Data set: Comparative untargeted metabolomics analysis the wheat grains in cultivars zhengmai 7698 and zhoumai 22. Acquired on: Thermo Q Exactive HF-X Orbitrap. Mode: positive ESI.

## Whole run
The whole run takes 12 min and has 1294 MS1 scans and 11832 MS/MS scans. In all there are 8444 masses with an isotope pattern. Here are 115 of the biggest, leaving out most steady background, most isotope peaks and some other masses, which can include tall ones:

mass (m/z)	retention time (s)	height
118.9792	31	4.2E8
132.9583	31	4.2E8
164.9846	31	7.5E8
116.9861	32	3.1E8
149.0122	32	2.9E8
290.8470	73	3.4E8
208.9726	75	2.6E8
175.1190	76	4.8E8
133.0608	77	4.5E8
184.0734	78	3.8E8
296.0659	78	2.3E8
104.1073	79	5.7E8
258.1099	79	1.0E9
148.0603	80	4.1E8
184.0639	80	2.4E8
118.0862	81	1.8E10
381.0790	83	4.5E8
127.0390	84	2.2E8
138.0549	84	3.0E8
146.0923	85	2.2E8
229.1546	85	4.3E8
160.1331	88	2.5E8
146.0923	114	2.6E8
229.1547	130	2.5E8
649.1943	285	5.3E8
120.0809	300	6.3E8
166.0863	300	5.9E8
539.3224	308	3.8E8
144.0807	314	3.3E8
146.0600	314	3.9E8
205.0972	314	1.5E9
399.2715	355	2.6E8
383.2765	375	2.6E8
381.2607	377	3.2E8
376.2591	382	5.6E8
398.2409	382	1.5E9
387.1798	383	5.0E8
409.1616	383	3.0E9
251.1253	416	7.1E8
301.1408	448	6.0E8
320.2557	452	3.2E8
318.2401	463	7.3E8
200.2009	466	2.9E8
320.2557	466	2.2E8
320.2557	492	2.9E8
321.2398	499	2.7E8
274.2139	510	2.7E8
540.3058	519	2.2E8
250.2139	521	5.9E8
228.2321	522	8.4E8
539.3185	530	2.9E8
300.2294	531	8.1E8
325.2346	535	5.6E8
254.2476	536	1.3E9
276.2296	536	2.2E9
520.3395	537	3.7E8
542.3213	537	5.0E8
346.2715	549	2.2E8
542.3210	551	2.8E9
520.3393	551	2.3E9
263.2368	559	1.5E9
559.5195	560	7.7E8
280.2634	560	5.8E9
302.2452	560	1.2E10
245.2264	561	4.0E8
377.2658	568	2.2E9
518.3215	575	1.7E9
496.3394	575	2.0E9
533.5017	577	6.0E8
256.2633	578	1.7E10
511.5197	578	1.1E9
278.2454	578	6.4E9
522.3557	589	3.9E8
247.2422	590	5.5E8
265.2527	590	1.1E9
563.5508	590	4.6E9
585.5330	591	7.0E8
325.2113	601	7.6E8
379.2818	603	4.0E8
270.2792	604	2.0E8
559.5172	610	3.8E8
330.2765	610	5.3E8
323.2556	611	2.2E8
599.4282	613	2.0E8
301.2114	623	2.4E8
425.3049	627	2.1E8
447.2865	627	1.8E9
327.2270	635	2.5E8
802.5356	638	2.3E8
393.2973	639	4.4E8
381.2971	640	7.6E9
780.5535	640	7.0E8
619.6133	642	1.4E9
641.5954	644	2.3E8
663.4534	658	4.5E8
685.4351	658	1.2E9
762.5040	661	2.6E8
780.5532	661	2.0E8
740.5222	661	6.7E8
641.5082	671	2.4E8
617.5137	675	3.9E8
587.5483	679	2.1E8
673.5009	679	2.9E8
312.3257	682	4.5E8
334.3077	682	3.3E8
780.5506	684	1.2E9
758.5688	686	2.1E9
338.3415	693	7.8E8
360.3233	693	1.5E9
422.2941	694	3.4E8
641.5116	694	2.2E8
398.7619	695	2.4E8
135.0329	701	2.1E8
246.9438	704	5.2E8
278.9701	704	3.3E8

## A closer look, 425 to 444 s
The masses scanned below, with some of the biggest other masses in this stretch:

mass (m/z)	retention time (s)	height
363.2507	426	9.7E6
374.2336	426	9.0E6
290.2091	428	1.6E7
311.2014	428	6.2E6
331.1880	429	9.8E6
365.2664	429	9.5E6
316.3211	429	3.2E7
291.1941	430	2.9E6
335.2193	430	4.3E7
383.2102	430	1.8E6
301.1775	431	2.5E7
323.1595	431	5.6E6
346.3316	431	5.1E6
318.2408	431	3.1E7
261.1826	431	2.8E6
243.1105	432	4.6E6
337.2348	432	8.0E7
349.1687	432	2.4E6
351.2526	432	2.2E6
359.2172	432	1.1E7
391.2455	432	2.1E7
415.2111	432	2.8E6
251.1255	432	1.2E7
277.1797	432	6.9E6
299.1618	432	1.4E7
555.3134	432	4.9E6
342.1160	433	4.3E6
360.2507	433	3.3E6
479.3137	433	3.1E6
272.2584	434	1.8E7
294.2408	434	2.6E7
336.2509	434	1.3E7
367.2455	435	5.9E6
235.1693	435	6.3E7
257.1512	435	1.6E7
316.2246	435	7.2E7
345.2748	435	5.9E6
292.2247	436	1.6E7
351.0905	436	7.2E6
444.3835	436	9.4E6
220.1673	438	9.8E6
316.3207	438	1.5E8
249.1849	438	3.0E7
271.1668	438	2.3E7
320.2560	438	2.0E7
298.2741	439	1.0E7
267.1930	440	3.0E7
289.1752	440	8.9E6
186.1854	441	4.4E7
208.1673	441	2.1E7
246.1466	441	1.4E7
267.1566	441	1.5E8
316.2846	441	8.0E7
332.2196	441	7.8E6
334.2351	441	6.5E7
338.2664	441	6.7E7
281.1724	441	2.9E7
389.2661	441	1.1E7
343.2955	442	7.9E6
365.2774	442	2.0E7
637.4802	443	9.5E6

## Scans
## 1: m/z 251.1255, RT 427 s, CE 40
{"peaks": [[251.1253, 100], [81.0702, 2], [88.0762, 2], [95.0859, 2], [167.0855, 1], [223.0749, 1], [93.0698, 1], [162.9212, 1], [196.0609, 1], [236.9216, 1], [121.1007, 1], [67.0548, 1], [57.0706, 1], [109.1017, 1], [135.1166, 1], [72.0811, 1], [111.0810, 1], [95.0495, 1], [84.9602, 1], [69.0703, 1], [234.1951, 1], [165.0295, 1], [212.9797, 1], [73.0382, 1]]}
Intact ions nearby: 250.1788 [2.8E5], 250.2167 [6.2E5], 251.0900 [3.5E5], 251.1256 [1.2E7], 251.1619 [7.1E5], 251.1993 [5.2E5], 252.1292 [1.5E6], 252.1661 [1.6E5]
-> Ion formula C12H20NaO4+; adduct and structure open. A better scan would help confirm this.

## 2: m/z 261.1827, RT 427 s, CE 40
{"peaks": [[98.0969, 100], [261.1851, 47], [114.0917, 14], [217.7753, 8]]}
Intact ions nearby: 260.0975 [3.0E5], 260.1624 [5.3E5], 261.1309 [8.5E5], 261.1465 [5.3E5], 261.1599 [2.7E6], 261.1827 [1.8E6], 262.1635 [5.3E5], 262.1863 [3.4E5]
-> By mass alone: 114.0917 C6H12NO+, 98.0969 C6H12N+. No confident formula. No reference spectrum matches. The spectrum may be mixed.

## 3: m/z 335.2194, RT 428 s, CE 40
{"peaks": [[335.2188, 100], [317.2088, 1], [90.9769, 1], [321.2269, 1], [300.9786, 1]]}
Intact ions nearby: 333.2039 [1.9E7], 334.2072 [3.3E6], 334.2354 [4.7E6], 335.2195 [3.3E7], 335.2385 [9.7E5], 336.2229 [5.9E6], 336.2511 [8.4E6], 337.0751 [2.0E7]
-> Tentative composition C18H32NaO4+.

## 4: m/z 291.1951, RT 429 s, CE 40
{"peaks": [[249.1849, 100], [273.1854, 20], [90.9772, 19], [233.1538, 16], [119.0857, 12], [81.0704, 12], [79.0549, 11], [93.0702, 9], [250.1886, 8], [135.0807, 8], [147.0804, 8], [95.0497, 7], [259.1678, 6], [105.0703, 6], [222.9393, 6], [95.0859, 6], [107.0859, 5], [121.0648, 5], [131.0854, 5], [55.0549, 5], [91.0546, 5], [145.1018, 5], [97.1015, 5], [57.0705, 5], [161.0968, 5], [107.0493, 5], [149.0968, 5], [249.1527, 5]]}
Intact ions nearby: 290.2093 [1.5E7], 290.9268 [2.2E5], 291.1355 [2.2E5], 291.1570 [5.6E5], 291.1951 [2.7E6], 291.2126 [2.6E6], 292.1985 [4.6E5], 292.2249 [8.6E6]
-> Ion formula C18H27O3+; adduct and structure open. (p = 0.99).
Peak assignments: m/z 273.1854 C18H25O2+ (loss of H2O); m/z 249.1849 C16H25O2+ (loss of C2H2O); m/z 233.1538 C15H21O2+ (loss of C3H6O); m/z 161.0968 C11H13O+ (loss of C7H14O2); m/z 149.0968 C10H13O+ (loss of C8H14O2); m/z 147.0804 C10H11O+ (loss of C8H16O2); m/z 145.1018 C11H13+ (loss of C7H14O3); m/z 135.0807 C9H11O+ (loss of C9H16O2); m/z 131.0854 C10H11+ (loss of C8H16O3); m/z 121.0648 C8H9O+ (loss of C10H18O2); m/z 119.0857 C9H11+ (loss of C9H16O3); m/z 107.0859 C8H11+ (loss of C10H16O3); m/z 107.0493 C7H7O+ (loss of C11H20O2); m/z 105.0703 C8H9+ (loss of C10H18O3); m/z 97.1015 C7H13+ (loss of C11H14O3); m/z 95.0859 C7H11+ (loss of C11H16O3); m/z 95.0497 C6H7O+ (loss of C12H20O2); m/z 93.0702 C7H9+ (loss of C11H18O3); m/z 91.0546 C7H7+; m/z 81.0704 C6H9+; m/z 79.0549 C6H7+; m/z 57.0705 C4H9+; m/z 55.0549 C4H7+

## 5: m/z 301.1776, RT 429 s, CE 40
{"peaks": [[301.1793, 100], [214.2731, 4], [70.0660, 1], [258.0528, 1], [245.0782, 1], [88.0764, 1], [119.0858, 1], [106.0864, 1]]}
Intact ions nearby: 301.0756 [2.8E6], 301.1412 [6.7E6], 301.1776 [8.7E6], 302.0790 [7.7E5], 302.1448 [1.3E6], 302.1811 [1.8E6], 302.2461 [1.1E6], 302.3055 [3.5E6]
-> By mass alone: 119.0858 C9H11+, 106.0864 C4H12NO2+, 88.0764 C4H10NO+, 70.0660 C4H8N+. Commonly read as 70.0660 (proline immonium), though other structures fit. No confident formula. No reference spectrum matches. The spectrum may be mixed.

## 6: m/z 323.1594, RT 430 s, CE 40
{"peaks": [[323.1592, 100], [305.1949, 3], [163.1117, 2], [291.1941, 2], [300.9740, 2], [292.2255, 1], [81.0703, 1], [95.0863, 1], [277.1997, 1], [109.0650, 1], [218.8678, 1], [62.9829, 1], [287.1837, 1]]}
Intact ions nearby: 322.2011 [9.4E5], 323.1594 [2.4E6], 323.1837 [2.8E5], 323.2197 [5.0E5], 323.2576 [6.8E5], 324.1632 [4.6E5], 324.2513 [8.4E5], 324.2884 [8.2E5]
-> Tentative composition C16H23N2O5+. The call may need more than this one scan.

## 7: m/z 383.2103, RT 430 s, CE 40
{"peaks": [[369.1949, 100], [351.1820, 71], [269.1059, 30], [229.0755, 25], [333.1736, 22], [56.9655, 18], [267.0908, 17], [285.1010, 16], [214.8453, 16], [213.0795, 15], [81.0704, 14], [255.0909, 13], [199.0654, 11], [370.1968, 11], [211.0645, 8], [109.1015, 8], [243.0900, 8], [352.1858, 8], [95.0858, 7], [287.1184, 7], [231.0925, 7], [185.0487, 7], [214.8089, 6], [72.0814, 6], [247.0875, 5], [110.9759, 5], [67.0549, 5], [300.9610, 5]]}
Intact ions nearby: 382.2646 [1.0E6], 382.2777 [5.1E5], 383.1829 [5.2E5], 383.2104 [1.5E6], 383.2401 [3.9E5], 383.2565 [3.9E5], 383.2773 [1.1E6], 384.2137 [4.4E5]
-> By mass alone: 109.1015 C8H13+, 95.0858 C7H11+, 81.0704 C6H9+, 72.0814 C4H10N+, 67.0549 C5H7+. No confident formula. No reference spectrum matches. The spectrum may be mixed.

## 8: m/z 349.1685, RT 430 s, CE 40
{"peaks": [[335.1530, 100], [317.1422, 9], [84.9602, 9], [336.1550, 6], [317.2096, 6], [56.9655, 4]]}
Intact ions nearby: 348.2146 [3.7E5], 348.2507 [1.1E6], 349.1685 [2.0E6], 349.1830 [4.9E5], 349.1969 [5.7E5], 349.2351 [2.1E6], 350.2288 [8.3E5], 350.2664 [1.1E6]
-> Tentative formulas, best first: C18H26N2O3P+, score 0.10. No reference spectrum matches. The spectrum may be mixed.

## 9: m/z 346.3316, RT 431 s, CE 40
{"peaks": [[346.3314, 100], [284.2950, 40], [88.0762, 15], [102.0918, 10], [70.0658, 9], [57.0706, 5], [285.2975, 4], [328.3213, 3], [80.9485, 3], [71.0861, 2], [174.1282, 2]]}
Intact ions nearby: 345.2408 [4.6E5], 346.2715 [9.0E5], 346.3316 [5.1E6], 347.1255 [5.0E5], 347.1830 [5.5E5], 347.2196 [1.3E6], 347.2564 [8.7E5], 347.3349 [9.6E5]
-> [M+H]+ of C20H43NO3; a weak lead is 2-[2-(2-hydroxyethoxy)ethyl-tetradecylamino]ethanol, CCCCCCCCCCCCCCN(CCO)CCOCCO or something close to it. (p = 0.53).
Peak assignments: m/z 346.3314 C20H44NO3+ precursor; m/z 328.3213 C20H42NO2+ (loss of H2O); m/z 284.2950 C18H38NO+ (loss of C2H6O2); m/z 102.0918 C5H12NO+; m/z 88.0762 C4H10NO+; m/z 71.0861 C5H11+; m/z 70.0658 C4H8N+; m/z 57.0706 C4H9+

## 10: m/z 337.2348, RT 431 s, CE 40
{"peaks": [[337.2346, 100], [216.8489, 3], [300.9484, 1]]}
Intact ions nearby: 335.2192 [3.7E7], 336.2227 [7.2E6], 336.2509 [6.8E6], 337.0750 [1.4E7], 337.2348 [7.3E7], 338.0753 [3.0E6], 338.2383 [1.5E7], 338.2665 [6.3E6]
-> Ion formula C18H34NaO4+; adduct and structure open. This ion alone may not settle the call.

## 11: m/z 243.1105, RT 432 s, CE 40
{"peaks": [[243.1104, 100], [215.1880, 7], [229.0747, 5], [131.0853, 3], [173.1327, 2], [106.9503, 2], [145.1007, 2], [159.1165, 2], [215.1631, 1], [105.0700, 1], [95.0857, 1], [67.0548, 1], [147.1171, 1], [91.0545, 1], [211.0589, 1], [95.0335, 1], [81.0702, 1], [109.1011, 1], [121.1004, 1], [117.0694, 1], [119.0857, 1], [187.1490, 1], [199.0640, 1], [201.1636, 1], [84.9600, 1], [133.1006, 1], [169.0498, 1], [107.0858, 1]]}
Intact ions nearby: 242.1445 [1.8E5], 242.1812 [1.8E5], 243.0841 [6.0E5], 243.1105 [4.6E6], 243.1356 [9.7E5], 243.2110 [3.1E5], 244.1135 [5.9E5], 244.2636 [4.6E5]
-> By mass alone: 147.1171 C11H15+, 131.0853 C10H11+, 119.0857 C9H11+, 109.1011 C8H13+, 107.0858 C8H11+, 105.0700 C8H9+, 95.0857 C7H11+, 91.0545 C7H7+, 81.0702 C6H9+, 67.0548 C5H7+. Commonly read as 91.0545 (benzyl or tropylium), though other structures fit. No confident formula. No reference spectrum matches.

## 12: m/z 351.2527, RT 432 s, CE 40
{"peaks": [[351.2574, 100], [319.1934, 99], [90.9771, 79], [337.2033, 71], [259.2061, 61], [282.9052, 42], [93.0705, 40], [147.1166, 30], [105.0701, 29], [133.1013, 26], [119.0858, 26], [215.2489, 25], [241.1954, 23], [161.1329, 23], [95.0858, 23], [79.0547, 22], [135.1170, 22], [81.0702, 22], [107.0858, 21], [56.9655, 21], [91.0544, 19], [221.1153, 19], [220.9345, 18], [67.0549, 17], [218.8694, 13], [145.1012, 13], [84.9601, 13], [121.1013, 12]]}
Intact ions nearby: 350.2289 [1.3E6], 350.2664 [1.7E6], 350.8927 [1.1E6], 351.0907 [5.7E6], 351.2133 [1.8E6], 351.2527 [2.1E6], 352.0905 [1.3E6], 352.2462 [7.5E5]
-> Tentative composition C21H35O4+. (p = 0.50) The spectrum may be mixed.
Peak assignments: m/z 351.2574 C21H35O4+ precursor; m/z 259.2061 C18H27O+ (loss of C3H8O3); m/z 241.1954 C18H25+; m/z 161.1329 C12H17+ (loss of C9H18O4); m/z 147.1166 C11H15+; m/z 145.1012 C11H13+; m/z 135.1170 C10H15+; m/z 133.1013 C10H13+; m/z 121.1013 C9H13+; m/z 119.0858 C9H11+; m/z 107.0858 C8H11+; m/z 105.0701 C8H9+; m/z 95.0858 C7H11+; m/z 93.0705 C7H9+; m/z 91.0544 C7H7+; m/z 81.0702 C6H9+; m/z 79.0547 C6H7+; m/z 67.0549 C5H7+

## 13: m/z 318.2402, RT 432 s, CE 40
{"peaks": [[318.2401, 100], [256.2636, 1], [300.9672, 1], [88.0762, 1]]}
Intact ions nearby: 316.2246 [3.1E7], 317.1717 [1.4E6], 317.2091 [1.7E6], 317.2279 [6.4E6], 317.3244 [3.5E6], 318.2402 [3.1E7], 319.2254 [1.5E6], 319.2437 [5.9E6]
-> Tentative composition C18H33NNaO2+. This ion alone may not settle the call.

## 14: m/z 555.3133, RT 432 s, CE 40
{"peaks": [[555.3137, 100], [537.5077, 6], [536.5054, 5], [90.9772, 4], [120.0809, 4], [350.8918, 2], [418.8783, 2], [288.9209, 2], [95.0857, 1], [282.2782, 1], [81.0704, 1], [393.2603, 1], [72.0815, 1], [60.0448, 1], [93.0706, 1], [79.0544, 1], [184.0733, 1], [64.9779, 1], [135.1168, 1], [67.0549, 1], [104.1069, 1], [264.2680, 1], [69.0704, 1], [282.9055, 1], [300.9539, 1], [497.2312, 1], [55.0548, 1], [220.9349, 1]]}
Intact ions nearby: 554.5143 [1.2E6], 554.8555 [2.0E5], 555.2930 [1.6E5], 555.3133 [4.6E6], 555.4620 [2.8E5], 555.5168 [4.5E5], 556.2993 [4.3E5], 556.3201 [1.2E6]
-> Neutral losses: C6H10O5 to 393.2603. By mass alone: 135.1168 C10H15+, 120.0809 C8H10N+, 104.1069 C5H14NO+, 95.0857 C7H11+, 93.0706 C7H9+, 81.0704 C6H9+, 79.0544 C6H7+, 72.0815 C4H10N+, 69.0704 C5H9+, 67.0549 C5H7+, 60.0448 C2H6NO+, 55.0548 C4H7+. Commonly read as 120.0809 (phenylalanine immonium), though other structures fit. No confident formula. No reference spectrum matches.

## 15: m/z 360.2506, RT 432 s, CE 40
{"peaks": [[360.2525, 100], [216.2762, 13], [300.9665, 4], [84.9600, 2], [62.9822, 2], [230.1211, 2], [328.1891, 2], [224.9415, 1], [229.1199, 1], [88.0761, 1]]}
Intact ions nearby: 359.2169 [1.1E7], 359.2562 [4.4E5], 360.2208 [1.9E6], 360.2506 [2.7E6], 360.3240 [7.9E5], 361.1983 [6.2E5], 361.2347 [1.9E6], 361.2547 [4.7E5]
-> Tentative composition C20H35NNaO3+. This ion alone may not settle the call. The spectrum may be mixed.

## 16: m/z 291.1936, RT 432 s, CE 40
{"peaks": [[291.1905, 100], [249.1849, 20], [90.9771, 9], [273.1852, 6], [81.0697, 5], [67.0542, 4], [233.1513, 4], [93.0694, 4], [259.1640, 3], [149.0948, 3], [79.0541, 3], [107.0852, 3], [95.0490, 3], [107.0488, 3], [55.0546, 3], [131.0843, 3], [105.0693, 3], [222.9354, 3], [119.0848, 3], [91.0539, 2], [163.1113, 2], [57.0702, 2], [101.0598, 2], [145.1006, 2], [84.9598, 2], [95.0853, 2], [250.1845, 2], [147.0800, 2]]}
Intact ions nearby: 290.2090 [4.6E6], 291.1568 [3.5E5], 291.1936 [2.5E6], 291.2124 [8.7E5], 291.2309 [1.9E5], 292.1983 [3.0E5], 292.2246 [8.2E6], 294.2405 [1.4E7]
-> Neutral losses: C2H2O to 249.1849. By mass alone: 107.0852 C8H11+, 101.0598 C5H9O2+, 95.0853 C7H11+, 91.0539 C7H7+, 81.0697 C6H9+, 79.0541 C6H7+, 67.0542 C5H7+, 57.0702 C4H9+, 55.0546 C4H7+. No confident formula. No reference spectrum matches.

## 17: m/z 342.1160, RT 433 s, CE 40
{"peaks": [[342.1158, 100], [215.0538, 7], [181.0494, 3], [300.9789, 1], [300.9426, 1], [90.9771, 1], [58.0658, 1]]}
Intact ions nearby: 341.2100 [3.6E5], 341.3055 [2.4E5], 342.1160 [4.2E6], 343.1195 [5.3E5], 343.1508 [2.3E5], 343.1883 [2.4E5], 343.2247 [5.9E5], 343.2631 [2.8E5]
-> Tentative composition C13H21NNaO8+. (p = 0.51).
Peak assignments: m/z 342.1158 C13H21NNaO8+ precursor; m/z 215.0538 C7H12NaO6+ (loss of C6H9NO2); m/z 181.0494 C9H9O4+; m/z 58.0658 C3H8N+

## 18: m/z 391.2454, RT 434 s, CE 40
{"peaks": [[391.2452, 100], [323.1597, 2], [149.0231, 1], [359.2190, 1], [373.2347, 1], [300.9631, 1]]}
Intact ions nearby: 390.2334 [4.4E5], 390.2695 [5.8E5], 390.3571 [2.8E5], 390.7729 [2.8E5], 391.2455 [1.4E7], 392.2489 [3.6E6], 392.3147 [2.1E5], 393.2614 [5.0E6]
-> Tentative composition C21H36NaO5+. (p = 0.80).
Candidates for C21H36O5 [M+Na]+, with the chance of each: CCCCCC(O)C=CC1C(O)CC(O)C1CC=CCCCC(=O)OC 0.43; CCCCCC(O)C=CC1C(O)CC(=O)C1CCCCCCC(=O)OC 0.09; CCCCCC(O)C=CC1C(O)CC(OC)C1CC=CCCCC(=O)O 0.04; not listed 0.44
Peak assignments: m/z 391.2452 C21H36NaO5+ precursor; m/z 373.2347 C21H34NaO4+ (loss of H2O); m/z 359.2190 C20H32NaO4+ (loss of CH4O); m/z 149.0231 C8H5O3+

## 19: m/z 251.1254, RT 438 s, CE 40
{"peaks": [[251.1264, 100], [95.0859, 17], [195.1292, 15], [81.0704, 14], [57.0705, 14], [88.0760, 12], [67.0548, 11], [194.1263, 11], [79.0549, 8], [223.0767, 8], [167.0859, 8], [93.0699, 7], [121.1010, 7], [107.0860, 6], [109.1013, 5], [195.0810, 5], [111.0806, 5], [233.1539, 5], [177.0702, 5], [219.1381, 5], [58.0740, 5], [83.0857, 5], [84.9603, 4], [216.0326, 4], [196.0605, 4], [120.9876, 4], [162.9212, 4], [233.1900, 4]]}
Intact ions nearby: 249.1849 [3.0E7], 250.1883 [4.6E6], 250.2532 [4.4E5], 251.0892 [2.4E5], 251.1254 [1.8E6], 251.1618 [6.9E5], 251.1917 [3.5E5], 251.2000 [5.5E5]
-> Tentative composition C12H20NaO4+. The spectrum may be mixed.

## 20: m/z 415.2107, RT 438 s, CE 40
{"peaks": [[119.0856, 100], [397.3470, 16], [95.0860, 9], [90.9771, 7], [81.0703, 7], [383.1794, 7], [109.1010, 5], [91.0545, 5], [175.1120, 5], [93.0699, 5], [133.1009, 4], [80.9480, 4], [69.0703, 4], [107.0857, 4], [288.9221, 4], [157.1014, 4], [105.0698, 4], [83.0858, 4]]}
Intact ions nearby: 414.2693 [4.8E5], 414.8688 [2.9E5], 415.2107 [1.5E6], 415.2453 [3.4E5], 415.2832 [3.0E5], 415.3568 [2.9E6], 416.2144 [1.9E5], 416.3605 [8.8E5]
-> Tentative composition C24H31O6+. (p = 0.61) The spectrum may be mixed.
Candidates for C24H32O7 [M+H-H2O]+, with the chance of each: Gelomulide O, CC(=O)OC1CC(OC(C)=O)C2(C)C(CCC34OC3C3=C(C)C(=O)OC3CC42)C1(C)C 0.22; not listed 0.78
Peak assignments: m/z 175.1120 C12H15O+; m/z 157.1014 C12H13+; m/z 133.1009 C10H13+; m/z 119.0856 C9H11+; m/z 109.1010 C8H13+; m/z 107.0857 C8H11+; m/z 105.0698 C8H9+; m/z 95.0860 C7H11+; m/z 93.0699 C7H9+; m/z 91.0545 C7H7+; m/z 83.0858 C6H11+; m/z 81.0703 C6H9+; m/z 69.0703 C5H9+

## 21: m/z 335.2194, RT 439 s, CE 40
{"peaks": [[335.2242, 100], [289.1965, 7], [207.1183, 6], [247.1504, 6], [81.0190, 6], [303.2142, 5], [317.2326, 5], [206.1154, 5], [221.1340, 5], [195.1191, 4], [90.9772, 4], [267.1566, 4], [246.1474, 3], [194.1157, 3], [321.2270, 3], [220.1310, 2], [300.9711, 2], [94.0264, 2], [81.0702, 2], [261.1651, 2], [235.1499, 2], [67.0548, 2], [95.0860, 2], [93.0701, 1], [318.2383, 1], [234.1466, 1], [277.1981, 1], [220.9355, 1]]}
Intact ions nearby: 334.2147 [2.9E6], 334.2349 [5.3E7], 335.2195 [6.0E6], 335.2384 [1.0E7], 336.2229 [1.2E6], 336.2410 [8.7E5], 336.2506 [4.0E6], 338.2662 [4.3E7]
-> Neutral losses: C5H8 to 267.1566. By mass alone: 95.0860 C7H11+, 93.0701 C7H9+, 81.0702 C6H9+, 67.0548 C5H7+. No confident formula. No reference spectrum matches. The spectrum may be mixed.

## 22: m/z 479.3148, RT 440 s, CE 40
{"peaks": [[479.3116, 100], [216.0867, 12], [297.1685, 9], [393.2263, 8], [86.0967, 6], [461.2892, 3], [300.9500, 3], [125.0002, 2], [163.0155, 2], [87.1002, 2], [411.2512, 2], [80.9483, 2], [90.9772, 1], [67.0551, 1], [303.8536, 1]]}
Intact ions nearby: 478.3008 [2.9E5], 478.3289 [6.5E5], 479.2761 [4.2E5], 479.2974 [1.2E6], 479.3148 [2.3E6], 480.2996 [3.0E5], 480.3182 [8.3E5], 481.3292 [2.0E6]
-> By mass alone: 86.0967 C5H12N+, 67.0551 C5H7+. Commonly read as 86.0967 (leucine or isoleucine immonium), though other structures fit. No confident formula. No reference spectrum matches.

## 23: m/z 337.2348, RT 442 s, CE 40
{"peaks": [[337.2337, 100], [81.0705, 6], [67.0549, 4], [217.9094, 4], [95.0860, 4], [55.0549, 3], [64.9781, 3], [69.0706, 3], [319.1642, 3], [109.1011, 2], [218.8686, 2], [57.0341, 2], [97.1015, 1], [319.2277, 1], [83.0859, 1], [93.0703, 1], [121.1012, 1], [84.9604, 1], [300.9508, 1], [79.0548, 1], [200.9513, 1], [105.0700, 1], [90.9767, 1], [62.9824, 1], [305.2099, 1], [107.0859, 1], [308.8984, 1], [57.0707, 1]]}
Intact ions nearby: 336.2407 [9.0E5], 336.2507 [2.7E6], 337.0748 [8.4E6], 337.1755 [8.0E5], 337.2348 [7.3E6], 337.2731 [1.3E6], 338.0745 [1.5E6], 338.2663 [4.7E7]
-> By mass alone: 121.1012 C9H13+, 109.1011 C8H13+, 107.0859 C8H11+, 105.0700 C8H9+, 97.1015 C7H13+, 95.0860 C7H11+, 93.0703 C7H9+, 83.0859 C6H11+, 81.0705 C6H9+, 79.0548 C6H7+, 69.0706 C5H9+, 67.0549 C5H7+, 57.0707 C4H9+, 57.0341 C3H5O+, 55.0549 C4H7+. No confident formula. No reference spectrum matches. The spectrum may be mixed.

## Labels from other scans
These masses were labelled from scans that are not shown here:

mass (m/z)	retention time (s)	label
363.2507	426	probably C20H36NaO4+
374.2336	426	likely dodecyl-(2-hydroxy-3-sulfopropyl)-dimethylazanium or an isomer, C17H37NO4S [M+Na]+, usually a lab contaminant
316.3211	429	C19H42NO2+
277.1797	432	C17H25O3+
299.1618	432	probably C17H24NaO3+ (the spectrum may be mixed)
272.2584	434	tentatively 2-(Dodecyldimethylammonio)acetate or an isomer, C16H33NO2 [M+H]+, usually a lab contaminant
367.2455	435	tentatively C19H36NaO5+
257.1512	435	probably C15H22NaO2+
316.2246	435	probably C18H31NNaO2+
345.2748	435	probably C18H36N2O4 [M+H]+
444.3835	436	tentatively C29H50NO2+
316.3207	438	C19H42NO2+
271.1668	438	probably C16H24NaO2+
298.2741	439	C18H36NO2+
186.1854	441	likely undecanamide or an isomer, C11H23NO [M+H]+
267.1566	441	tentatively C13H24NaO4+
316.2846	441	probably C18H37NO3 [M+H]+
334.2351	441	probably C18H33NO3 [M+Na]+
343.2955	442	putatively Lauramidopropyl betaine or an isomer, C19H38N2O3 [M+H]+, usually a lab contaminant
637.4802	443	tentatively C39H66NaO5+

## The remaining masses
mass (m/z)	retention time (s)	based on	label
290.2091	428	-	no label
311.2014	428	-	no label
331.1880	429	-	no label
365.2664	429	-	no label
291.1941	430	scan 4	C18H27O3+
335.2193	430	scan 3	tentatively C18H32NaO4+
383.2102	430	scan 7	no label
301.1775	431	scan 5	no label
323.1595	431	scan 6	tentatively C16H23N2O5+
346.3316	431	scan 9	tentatively 2-[2-(2-hydroxyethoxy)ethyl-tetradecylamino]ethanol or an isomer, C20H43NO3 [M+H]+, usually a lab contaminant
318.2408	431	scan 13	tentatively C18H33NNaO2+
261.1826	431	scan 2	no label
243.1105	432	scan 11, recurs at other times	no label (perhaps background, or a peak's tail)
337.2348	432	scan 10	probably C18H34NaO4+
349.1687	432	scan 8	no label
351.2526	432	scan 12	tentatively C21H35O4+ (the spectrum may be mixed)
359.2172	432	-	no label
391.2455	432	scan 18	tentatively C21H36NaO5+
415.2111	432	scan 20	tentatively C24H31O6+ (the spectrum may be mixed)
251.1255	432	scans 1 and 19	probably C12H20NaO4+
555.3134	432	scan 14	no label
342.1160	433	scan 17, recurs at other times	tentatively C13H21NNaO8+ (perhaps background, or a peak's tail)
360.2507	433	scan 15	tentatively C20H35NNaO3+ (the spectrum may be mixed)
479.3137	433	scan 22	no label
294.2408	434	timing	probably [M+Na]+ of the molecule that gives 272.2584 (tentatively 2-(Dodecyldimethylammonio)acetate or an isomer), usually a lab contaminant
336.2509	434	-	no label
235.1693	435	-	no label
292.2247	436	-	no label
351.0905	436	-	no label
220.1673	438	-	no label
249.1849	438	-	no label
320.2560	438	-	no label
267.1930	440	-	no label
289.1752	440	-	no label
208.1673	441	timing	probably [M+Na]+ of the molecule that gives 186.1854 (likely undecanamide or an isomer)
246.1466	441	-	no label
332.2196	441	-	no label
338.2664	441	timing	probably [M+Na]+ of the molecule that gives 316.2846 (C18H37NO3)
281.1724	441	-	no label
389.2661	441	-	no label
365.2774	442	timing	probably [M+Na]+ of the molecule that gives 343.2955 (putatively Lauramidopropyl betaine or an isomer), usually a lab contaminant

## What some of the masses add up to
- At 434 s, 2 masses probably come from one molecule, tentatively 2-(Dodecyldimethylammonio)acetate or an isomer (C16H33NO2), usually a lab contaminant: 272.2584 [M+H]+ and 294.2408 [M+Na]+.
- At 441 s, 2 masses probably come from one molecule, likely undecanamide or an isomer (C11H23NO): 186.1854 [M+H]+ and 208.1673 [M+Na]+.
- At 441 s, 2 masses probably come from one molecule, C18H37NO3: 316.2846 [M+H]+ and 338.2664 [M+Na]+.
- At 442 s, 2 masses probably come from one molecule, putatively Lauramidopropyl betaine or an isomer (C19H38N2O3), usually a lab contaminant: 343.2955 [M+H]+ and 365.2774 [M+Na]+.